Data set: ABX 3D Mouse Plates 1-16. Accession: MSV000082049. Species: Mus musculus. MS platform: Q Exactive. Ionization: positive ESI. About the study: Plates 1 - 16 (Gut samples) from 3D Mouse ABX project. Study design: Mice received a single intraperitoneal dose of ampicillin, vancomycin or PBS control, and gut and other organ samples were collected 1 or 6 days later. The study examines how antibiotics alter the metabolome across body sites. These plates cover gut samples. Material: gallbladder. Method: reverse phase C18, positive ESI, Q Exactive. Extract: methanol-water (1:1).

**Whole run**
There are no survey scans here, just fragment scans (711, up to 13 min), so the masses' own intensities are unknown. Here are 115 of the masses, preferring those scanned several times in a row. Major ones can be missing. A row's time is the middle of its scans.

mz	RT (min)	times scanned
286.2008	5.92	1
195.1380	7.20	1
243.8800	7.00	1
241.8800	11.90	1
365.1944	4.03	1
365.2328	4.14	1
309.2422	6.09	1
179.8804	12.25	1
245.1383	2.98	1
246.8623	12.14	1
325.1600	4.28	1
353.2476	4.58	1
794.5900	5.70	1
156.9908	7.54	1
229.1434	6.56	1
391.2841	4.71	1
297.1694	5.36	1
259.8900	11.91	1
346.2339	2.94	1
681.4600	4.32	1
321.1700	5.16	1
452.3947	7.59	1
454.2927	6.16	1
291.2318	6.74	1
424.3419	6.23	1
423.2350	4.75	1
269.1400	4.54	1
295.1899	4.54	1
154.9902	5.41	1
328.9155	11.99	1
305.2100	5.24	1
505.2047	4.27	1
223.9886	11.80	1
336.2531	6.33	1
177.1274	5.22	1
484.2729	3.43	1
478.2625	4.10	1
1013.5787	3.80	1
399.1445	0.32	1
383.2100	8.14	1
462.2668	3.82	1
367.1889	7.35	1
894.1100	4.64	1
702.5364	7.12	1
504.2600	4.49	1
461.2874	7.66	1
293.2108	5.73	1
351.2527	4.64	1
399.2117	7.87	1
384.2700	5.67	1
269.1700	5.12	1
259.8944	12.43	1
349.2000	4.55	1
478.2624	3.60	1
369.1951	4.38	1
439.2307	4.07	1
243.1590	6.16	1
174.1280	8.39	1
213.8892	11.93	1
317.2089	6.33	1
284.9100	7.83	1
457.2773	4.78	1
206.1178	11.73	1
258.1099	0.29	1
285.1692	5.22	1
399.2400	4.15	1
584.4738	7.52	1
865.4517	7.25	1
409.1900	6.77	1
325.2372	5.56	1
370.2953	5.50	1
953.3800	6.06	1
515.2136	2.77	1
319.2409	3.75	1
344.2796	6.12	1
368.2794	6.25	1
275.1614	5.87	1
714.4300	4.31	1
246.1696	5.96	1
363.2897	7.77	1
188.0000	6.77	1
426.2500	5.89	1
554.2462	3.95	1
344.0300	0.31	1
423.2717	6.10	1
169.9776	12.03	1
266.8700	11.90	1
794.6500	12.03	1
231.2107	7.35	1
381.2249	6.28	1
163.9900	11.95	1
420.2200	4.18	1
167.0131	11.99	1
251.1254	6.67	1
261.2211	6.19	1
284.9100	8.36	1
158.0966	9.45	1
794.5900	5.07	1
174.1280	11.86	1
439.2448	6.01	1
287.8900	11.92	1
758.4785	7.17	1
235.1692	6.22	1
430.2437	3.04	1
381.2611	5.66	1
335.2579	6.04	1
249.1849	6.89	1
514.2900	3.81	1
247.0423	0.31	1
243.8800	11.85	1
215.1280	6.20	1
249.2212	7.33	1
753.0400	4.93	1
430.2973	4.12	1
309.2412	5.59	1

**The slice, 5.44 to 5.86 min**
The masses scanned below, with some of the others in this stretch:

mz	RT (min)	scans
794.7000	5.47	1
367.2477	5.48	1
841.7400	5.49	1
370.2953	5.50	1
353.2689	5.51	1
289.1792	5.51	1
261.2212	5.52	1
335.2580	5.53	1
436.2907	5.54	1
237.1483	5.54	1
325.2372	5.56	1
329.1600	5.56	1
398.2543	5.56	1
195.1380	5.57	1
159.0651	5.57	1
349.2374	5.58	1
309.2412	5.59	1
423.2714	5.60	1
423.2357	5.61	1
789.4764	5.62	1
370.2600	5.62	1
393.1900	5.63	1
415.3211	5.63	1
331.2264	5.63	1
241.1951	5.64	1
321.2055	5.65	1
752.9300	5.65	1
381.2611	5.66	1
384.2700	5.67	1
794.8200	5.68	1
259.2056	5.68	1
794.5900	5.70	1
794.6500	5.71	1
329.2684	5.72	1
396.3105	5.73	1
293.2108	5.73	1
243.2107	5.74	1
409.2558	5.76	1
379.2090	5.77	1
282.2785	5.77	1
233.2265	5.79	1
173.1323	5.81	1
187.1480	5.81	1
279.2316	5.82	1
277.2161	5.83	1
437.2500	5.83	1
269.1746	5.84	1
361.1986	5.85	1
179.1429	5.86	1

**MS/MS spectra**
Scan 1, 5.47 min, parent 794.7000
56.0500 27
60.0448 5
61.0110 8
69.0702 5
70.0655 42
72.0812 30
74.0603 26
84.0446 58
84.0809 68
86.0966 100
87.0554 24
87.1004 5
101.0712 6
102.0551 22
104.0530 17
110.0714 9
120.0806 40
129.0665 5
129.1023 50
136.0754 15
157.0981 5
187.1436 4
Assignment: Low-mass fragments fit 136.0754 C8H10NO+, 129.1023 C6H13N2O+, 120.0806 C8H10N+, 110.0714 C5H8N3+, 102.0551 C4H8NO2+, 101.0712 C4H9N2O+, 87.0554 C3H7N2O+, 86.0966 C5H12N+, 84.0809 C5H10N+, 84.0446 C4H6NO+, 74.0603 C3H8NO+, 72.0812 C4H10N+, 70.0655 C4H8N+, 60.0448 C2H6NO+, 56.0500 C3H6N+. Commonly read as 120.0806 (phenylalanine immonium), 86.0966 (leucine or isoleucine immonium), 84.0809 (lysine or pipecolate immonium), though other structures fit.

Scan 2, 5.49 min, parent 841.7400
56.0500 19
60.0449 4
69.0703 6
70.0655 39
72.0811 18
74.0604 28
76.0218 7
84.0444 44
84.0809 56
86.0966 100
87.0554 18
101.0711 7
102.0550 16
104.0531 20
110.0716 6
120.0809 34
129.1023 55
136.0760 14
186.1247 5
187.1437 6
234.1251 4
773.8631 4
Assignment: Low-mass fragments fit 136.0760 C8H10NO+, 129.1023 C6H13N2O+, 120.0809 C8H10N+, 110.0716 C5H8N3+, 102.0550 C4H8NO2+, 101.0711 C4H9N2O+, 87.0554 C3H7N2O+, 86.0966 C5H12N+, 84.0809 C5H10N+, 84.0444 C4H6NO+, 74.0604 C3H8NO+, 72.0811 C4H10N+, 70.0655 C4H8N+, 69.0703 C5H9+, 56.0500 C3H6N+. Commonly read as 120.0809 (phenylalanine immonium), 86.0966 (leucine or isoleucine immonium), 84.0809 (lysine or pipecolate immonium), though other structures fit.

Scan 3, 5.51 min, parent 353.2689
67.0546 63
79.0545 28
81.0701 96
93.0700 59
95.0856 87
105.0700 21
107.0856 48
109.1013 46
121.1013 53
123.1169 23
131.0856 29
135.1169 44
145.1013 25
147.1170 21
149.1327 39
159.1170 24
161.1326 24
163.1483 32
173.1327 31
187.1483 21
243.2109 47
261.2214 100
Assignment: Tentatively the lipid MG 18:3 (C21H36O4, [M+H]+). (p = 0.57).
Annotated peaks: 67.0546 C5H7+; 79.0545 C6H7+; 81.0701 C6H9+; 93.0700 C7H9+; 95.0856 C7H11+; 105.0700 C8H9+; 107.0856 C8H11+; 109.1013 C8H13+; 121.1013 C9H13+; 123.1169 C9H15+; 131.0856 C10H11+; 135.1169 C10H15+; 145.1013 C11H13+; 147.1170 C11H15+; 149.1327 C11H17+; 159.1170 C12H15+; 161.1326 C12H17+; 163.1483 C12H19+; 173.1327 C13H17+; 187.1483 C14H19+; 243.2109 C18H27+; 261.2214 C18H29O+ (C3H8O3 lost)

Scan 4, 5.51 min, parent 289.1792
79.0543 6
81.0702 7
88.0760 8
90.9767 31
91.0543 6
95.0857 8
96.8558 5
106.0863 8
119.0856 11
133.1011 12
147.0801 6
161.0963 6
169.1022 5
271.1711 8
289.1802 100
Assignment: Tentative composition C18H25O3+. (p = 0.56).
Annotated peaks: 79.0543 C6H7+; 81.0702 C6H9+; 91.0543 C7H7+; 95.0857 C7H11+; 119.0856 C9H11+; 133.1011 C10H13+; 147.0801 C10H11O+; 161.0963 C11H13O+; 169.1022 C13H13+; 289.1802 C18H25O3+ (precursor)
Ranked candidates for C18H24O3 [M+H]+: 0.10 10beta-hydroxyestr-4-ene-3,17-dione, CC12CCC3C(CCC4=CC(=O)CCC43O)C1CCC2=O; 0.07 CC12CCC3C(CCC4=CC(=O)CC43C)C1CCC(=O)O2; 0.05 O=C1C=C2CCC3C(CCC45COC4CCC35)C2(O)CC1; 0.78 none of these

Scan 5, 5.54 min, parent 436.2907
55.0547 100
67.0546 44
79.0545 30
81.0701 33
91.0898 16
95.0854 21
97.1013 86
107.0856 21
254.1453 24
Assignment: Candidate ion formulas, none certain: C21H42NO8+, score 0.84. If right, neutral C21H38O8, [M+NH4]+. Assuming C21H42NO8+: assigned ions: 107.0856 C8H11+, 97.1013 C7H13+, 95.0854 C7H11+, 81.0701 C6H9+, 79.0545 C6H7+, 67.0546 C5H7+, 55.0547 C4H7+.

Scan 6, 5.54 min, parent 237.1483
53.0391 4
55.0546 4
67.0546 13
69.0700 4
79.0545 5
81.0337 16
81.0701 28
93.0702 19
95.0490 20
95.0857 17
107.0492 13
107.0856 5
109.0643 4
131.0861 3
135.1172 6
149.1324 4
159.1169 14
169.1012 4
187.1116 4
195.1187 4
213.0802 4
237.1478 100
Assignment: Composition C14H21O3+; not identified further. (p = 0.99).
Annotated peaks: 53.0391 C4H5+; 55.0546 C4H7+; 67.0546 C5H7+; 69.0700 C5H9+; 79.0545 C6H7+; 81.0337 C5H5O+; 81.0701 C6H9+; 93.0702 C7H9+; 95.0490 C6H7O+; 95.0857 C7H11+; 107.0492 C7H7O+; 107.0856 C8H11+; 109.0643 C7H9O+; 131.0861 C10H11+; 135.1172 C10H15+; 149.1324 C11H17+ (C3H4O3 lost); 159.1169 C12H15+ (C2H6O3 lost); 169.1012 C13H13+; 187.1116 C13H15O+; 237.1478 C14H21O3+ (precursor)

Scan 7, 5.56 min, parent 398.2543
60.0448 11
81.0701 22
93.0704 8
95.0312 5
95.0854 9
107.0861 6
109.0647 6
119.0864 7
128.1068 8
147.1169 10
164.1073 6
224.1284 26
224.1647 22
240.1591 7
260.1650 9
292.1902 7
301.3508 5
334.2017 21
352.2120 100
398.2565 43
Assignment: Candidate ion formulas, none certain: C21H36NO6+, score 0.57. Assuming C21H36NO6+: assigned product ions: 352.2120 C19H30NO5+, 334.2017 C19H28NO4+, 292.1902 C17H26NO3+, 240.1591 C13H22NO3+, 224.1647 C13H22NO2+, 224.1284 C12H18NO3+, 164.1073 C10H14NO+, 147.1169 C11H15+, 119.0864 C9H11+, 109.0647 C7H9O+, 107.0861 C8H11+, 95.0854 C7H11+, 93.0704 C7H9+, 81.0701 C6H9+. Precursor loses C2H6O to 352.2120.

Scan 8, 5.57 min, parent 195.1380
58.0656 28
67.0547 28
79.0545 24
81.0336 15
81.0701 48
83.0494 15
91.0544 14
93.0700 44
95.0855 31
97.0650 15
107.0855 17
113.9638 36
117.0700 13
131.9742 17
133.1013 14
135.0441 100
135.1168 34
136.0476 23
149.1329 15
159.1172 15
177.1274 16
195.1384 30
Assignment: Composition C12H19O2+; not identified further. (p = 1.00).
Annotated peaks: 67.0547 C5H7+; 79.0545 C6H7+; 81.0336 C5H5O+; 81.0701 C6H9+; 83.0494 C5H7O+; 91.0544 C7H7+; 93.0700 C7H9+; 95.0855 C7H11+; 97.0650 C6H9O+ (C6H10O lost); 107.0855 C8H11+ (C4H8O2 lost); 117.0700 C9H9+; 133.1013 C10H13+ (C2H6O2 lost); 135.1168 C10H15+ (C2H4O2 lost); 149.1329 C11H17+ (CH2O2 lost); 159.1172 C12H15+ (2 H2O lost); 177.1274 C12H17O+ (H2O lost); 195.1384 C12H19O2+ (precursor)

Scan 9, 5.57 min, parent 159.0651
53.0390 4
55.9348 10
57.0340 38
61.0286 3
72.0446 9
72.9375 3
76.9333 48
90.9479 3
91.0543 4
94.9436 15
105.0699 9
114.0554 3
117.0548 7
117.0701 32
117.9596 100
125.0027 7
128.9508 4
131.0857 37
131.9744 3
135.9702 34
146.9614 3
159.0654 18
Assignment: Tentative composition C7H11O4+. This scan alone may not settle the call. Some main peaks are unassigned, so the spectrum may be mixed.

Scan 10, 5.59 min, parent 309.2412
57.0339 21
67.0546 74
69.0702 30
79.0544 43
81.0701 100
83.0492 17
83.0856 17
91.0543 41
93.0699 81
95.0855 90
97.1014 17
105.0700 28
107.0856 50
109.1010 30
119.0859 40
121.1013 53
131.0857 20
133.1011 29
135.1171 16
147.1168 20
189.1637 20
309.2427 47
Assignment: Tentatively the lipid MG 16:2 (C19H34O4, [M+H-H2O]+). (p = 0.57).
Annotated peaks: 57.0339 C3H5O+; 67.0546 C5H7+; 69.0702 C5H9+; 79.0544 C6H7+; 81.0701 C6H9+; 83.0492 C5H7O+; 83.0856 C6H11+; 91.0543 C7H7+; 93.0699 C7H9+; 95.0855 C7H11+; 97.1014 C7H13+; 105.0700 C8H9+; 107.0856 C8H11+; 109.1010 C8H13+; 119.0859 C9H11+; 121.1013 C9H13+; 131.0857 C10H11+; 133.1011 C10H13+; 135.1171 C10H15+; 147.1168 C11H15+; 189.1637 C14H21+; 309.2427 C19H33O3+ (precursor)

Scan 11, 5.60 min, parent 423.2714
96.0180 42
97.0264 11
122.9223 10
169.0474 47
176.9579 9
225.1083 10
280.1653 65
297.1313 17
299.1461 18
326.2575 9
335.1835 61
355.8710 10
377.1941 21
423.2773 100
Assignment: Candidate ion formulas, none certain: C22H38F3O4+, score 0.20; C22H40NaO6+, score 0.09.

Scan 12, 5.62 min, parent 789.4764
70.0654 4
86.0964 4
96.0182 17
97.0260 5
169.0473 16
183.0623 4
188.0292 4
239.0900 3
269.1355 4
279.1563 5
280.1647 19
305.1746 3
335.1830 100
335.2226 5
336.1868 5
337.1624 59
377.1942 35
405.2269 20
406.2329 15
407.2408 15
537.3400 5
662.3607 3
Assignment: Tentative composition C42H70NaO12+. (p = 0.54).
Annotated peaks: 97.0260 C3H6NaO2+; 169.0473 C6H10NaO4+; 279.1563 C14H24NaO4+; 335.1830 C17H28NaO5+; 335.2226 C20H31O4+; 337.1624 C16H26NaO6+; 377.1942 C19H30NaO6+; 405.2269 C23H33O6+; 406.2329 C21H35NaO6+•; 407.2408 C21H36NaO6+; 537.3400 C28H50NaO8+

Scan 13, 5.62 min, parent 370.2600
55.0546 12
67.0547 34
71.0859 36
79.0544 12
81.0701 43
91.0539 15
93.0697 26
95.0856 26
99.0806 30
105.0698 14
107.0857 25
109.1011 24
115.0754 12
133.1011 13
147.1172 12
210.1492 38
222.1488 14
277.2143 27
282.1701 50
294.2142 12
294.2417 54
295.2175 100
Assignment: Low-mass fragments fit 147.1172 C11H15+, 133.1011 C10H13+, 115.0754 C6H11O2+, 109.1011 C8H13+, 107.0857 C8H11+, 105.0698 C8H9+, 99.0806 C6H11O+, 95.0856 C7H11+, 93.0697 C7H9+, 91.0539 C7H7+, 81.0701 C6H9+, 79.0544 C6H7+, 71.0859 C5H11+, 67.0547 C5H7+, 55.0546 C4H7+.

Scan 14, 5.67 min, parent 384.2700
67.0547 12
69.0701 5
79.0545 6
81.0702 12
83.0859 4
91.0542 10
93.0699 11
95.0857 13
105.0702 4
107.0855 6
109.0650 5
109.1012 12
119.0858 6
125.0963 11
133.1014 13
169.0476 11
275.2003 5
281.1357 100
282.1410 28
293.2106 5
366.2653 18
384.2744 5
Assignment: Low-mass fragments fit 133.1014 C10H13+, 125.0963 C8H13O+, 119.0858 C9H11+, 109.1012 C8H13+, 109.0650 C7H9O+, 107.0855 C8H11+, 95.0857 C7H11+, 93.0699 C7H9+, 91.0542 C7H7+, 81.0702 C6H9+, 79.0545 C6H7+, 67.0547 C5H7+.

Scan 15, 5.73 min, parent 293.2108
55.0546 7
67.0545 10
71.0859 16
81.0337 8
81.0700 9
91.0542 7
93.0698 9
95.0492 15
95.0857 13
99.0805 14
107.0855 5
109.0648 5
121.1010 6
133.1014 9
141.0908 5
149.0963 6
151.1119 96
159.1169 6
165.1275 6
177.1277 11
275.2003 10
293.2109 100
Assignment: Composition C18H29O3+; not identified further. (p = 1.00).
Annotated peaks: 55.0546 C4H7+; 67.0545 C5H7+; 71.0859 C5H11+; 81.0337 C5H5O+; 81.0700 C6H9+; 91.0542 C7H7+; 93.0698 C7H9+; 95.0492 C6H7O+; 95.0857 C7H11+; 99.0805 C6H11O+; 107.0855 C8H11+; 109.0648 C7H9O+; 121.1010 C9H13+; 133.1014 C10H13+; 141.0908 C8H13O2+; 149.0963 C10H13O+; 151.1119 C10H15O+; 159.1169 C12H15+; 165.1275 C11H17O+; 177.1277 C12H17O+; 275.2003 C18H27O2+ (H2O lost); 293.2109 C18H29O3+ (precursor)

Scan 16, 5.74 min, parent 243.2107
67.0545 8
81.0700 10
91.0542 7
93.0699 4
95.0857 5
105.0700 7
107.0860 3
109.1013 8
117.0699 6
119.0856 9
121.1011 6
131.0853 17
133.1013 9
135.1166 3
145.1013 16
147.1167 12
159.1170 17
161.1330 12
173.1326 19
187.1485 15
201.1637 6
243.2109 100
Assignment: Composition C18H27+; not identified further. (p = 1.00).
Annotated peaks: 67.0545 C5H7+; 81.0700 C6H9+; 91.0542 C7H7+; 93.0699 C7H9+; 95.0857 C7H11+; 105.0700 C8H9+; 107.0860 C8H11+; 109.1013 C8H13+; 117.0699 C9H9+; 119.0856 C9H11+; 121.1011 C9H13+; 131.0853 C10H11+; 133.1013 C10H13+; 135.1166 C10H15+; 145.1013 C11H13+ (C7H14 lost); 147.1167 C11H15+ (C7H12 lost); 159.1170 C12H15+ (C6H12 lost); 161.1330 C12H17+ (C6H10 lost); 173.1326 C13H17+ (C5H10 lost); 187.1485 C14H19+ (C4H8 lost); 201.1637 C15H21+ (C3H6 lost); 243.2109 C18H27+ (precursor)
Ranked candidates for C18H28O [M+H-H2O]+: 0.04 CCC=CCC=CCC=CC=CC(O)CC=CCC (in silico); 0.03 CCC=CCC=CC=CC(O)CC=CCC=CCC (in silico); 0.03 CCC=CCC=CCC=CCC=CC=CC(O)CC (in silico); 0.90 none of these

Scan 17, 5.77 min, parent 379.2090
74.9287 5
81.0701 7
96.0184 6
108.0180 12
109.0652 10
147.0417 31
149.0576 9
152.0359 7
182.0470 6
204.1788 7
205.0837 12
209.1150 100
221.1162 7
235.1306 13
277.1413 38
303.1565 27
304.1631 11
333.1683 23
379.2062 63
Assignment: Candidate ion formulas, none certain: C19H32NaO6+, score 0.20. Precursor loses C2H6O to 333.1683. Low-mass fragments fit 109.0652 C7H9O+, 81.0701 C6H9+.

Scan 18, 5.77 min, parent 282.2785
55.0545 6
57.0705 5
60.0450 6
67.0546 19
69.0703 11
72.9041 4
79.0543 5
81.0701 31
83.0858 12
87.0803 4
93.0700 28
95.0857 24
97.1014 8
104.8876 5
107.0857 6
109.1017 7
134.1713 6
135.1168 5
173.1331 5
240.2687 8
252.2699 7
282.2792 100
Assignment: Composition C18H36NO+; not identified further. (p = 1.00).
Annotated peaks: 55.0545 C4H7+; 57.0705 C4H9+; 60.0450 C2H6NO+; 67.0546 C5H7+; 69.0703 C5H9+; 79.0543 C6H7+; 81.0701 C6H9+; 83.0858 C6H11+; 87.0803 C5H11O+; 93.0700 C7H9+; 95.0857 C7H11+; 97.1014 C7H13+; 107.0857 C8H11+; 109.1017 C8H13+; 135.1168 C10H15+; 240.2687 C16H34N+ (C2H2O lost); 282.2792 C18H36NO+ (precursor)

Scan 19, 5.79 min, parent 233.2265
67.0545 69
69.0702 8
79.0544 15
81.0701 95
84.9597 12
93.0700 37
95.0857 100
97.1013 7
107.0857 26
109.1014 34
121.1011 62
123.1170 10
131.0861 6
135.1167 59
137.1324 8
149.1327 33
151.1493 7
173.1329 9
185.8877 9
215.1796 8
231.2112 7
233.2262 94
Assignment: Composition C17H29+; not identified further. (p = 1.00).
Annotated peaks: 67.0545 C5H7+; 69.0702 C5H9+; 79.0544 C6H7+; 81.0701 C6H9+; 93.0700 C7H9+; 95.0857 C7H11+; 97.1013 C7H13+; 107.0857 C8H11+; 109.1014 C8H13+; 121.1011 C9H13+; 123.1170 C9H15+; 135.1167 C10H15+ (C7H14 lost); 137.1324 C10H17+ (C7H12 lost); 149.1327 C11H17+ (C6H12 lost); 151.1493 C11H19+ (C6H10 lost); 233.2262 C17H29+ (precursor)

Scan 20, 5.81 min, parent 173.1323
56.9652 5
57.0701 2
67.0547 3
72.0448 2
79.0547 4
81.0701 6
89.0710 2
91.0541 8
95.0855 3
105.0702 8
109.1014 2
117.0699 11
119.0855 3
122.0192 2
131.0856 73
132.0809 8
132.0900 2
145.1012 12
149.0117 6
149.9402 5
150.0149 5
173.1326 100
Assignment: Composition C13H17+; not identified further. (p = 0.99).
Annotated peaks: 79.0547 C6H7+ (C7H10 lost); 81.0701 C6H9+ (C7H8 lost); 91.0541 C7H7+ (C6H10 lost); 105.0702 C8H9+ (C5H8 lost); 117.0699 C9H9+ (C4H8 lost); 131.0856 C10H11+ (C3H6 lost); 145.1012 C11H13+ (C2H4 lost); 173.1326 C13H17+ (precursor)
Ranked candidates for C13H18O [M+H-H2O]+: 0.05 10-tetracyclo[6.4.0.04,12.05,9]dodec-10-enylmethanol, OCC1=CC2C3CCC2C2CCC3C12; 0.05 2,3,4,5,6,7,8,9-octahydro-1H-fluoren-9-ol, OC1C2=C(CCCC2)C2=C1CCCC2; 0.90 none of these

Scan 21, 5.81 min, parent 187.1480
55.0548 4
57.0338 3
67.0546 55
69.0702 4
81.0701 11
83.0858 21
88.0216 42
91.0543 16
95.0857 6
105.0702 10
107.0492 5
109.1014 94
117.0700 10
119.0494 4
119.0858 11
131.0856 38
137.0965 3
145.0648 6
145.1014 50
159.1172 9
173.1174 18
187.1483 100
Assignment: Composition C14H19+; not identified further. (p = 0.99).
Annotated peaks: 67.0546 C5H7+; 69.0702 C5H9+; 81.0701 C6H9+; 83.0858 C6H11+; 91.0543 C7H7+ (C7H12 lost); 95.0857 C7H11+ (C7H8 lost); 105.0702 C8H9+ (C6H10 lost); 109.1014 C8H13+ (C6H6 lost); 117.0700 C9H9+ (C5H10 lost); 119.0858 C9H11+ (C5H8 lost); 131.0856 C10H11+ (C4H8 lost); 145.1014 C11H13+ (C3H6 lost); 159.1172 C12H15+ (C2H4 lost); 187.1483 C14H19+ (precursor)

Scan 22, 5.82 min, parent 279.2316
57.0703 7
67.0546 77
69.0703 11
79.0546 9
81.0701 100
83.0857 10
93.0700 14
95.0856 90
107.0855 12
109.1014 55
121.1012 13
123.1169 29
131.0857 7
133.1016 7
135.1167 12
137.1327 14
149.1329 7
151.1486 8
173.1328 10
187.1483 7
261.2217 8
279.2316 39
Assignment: Composition C18H31O2+; not identified further. (p = 1.00).
Annotated peaks: 57.0703 C4H9+; 67.0546 C5H7+; 69.0703 C5H9+; 79.0546 C6H7+; 81.0701 C6H9+; 83.0857 C6H11+; 93.0700 C7H9+; 95.0856 C7H11+; 107.0855 C8H11+; 109.1014 C8H13+; 121.1012 C9H13+; 123.1169 C9H15+; 131.0857 C10H11+; 133.1016 C10H13+; 135.1167 C10H15+; 137.1327 C10H17+; 149.1329 C11H17+; 151.1486 C11H19+; 261.2217 C18H29O+ (H2O lost); 279.2316 C18H31O2+ (precursor)

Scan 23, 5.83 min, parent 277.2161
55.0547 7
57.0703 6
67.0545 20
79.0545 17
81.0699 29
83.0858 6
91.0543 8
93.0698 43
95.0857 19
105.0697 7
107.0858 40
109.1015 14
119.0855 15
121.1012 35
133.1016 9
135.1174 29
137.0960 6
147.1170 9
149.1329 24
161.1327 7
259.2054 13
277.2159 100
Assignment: Composition C18H29O2+; not identified further. (p = 1.00).
Annotated peaks: 55.0547 C4H7+; 57.0703 C4H9+; 67.0545 C5H7+; 79.0545 C6H7+; 81.0699 C6H9+; 83.0858 C6H11+; 91.0543 C7H7+; 93.0698 C7H9+; 95.0857 C7H11+; 105.0697 C8H9+; 107.0858 C8H11+; 109.1015 C8H13+; 119.0855 C9H11+; 121.1012 C9H13+; 133.1016 C10H13+; 135.1174 C10H15+; 137.0960 C9H13O+; 147.1170 C11H15+; 149.1329 C11H17+; 161.1327 C12H17+; 259.2054 C18H27O+ (H2O lost); 277.2159 C18H29O2+ (precursor)

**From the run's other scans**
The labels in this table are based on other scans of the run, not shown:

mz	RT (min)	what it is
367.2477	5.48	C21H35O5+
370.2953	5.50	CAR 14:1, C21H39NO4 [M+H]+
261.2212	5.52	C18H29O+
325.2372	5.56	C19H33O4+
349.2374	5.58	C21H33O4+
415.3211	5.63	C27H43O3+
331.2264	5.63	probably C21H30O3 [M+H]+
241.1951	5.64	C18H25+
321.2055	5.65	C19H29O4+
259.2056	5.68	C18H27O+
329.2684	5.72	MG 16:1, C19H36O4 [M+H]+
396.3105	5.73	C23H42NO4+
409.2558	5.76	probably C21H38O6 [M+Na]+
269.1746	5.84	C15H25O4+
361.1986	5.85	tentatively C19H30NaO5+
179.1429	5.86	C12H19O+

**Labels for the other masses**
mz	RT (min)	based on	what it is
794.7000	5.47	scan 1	unknown
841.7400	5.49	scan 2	unknown
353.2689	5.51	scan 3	tentatively MG 18:3, C21H36O4 [M+H]+
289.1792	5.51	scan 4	tentatively C18H25O3+
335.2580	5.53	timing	probably [M+H-H2O]+ of the molecule that gives 353.2689 (tentatively MG 18:3)
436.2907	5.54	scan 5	unknown
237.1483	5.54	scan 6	C14H21O3+
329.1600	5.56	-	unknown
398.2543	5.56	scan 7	unknown
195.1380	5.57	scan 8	C12H19O2+
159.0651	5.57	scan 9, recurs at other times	tentatively C7H11O4+ (the spectrum may be mixed) (perhaps background, or a peak's tail)
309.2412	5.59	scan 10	tentatively MG 16:2, C19H34O4 [M+H-H2O]+
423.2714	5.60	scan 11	unknown
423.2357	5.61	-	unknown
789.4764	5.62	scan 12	tentatively C42H70NaO12+
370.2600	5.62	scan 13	unknown
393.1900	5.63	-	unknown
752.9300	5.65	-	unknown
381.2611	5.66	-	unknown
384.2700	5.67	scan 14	unknown
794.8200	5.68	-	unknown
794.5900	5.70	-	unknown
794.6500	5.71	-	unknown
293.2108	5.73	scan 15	C18H29O3+
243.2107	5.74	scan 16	C18H27+
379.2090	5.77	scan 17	unknown
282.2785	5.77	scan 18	C18H36NO+
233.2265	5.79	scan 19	C17H29+
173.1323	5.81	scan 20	C13H17+
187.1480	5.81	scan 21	C14H19+
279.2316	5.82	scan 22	C18H31O2+
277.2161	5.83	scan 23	C18H29O2+
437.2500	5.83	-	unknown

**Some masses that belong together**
- At 5.51 min, 2 masses probably come from one molecule, tentatively MG 18:3 (C21H36O4): 353.2689 [M+H]+ and 335.2580 [M+H-H2O]+.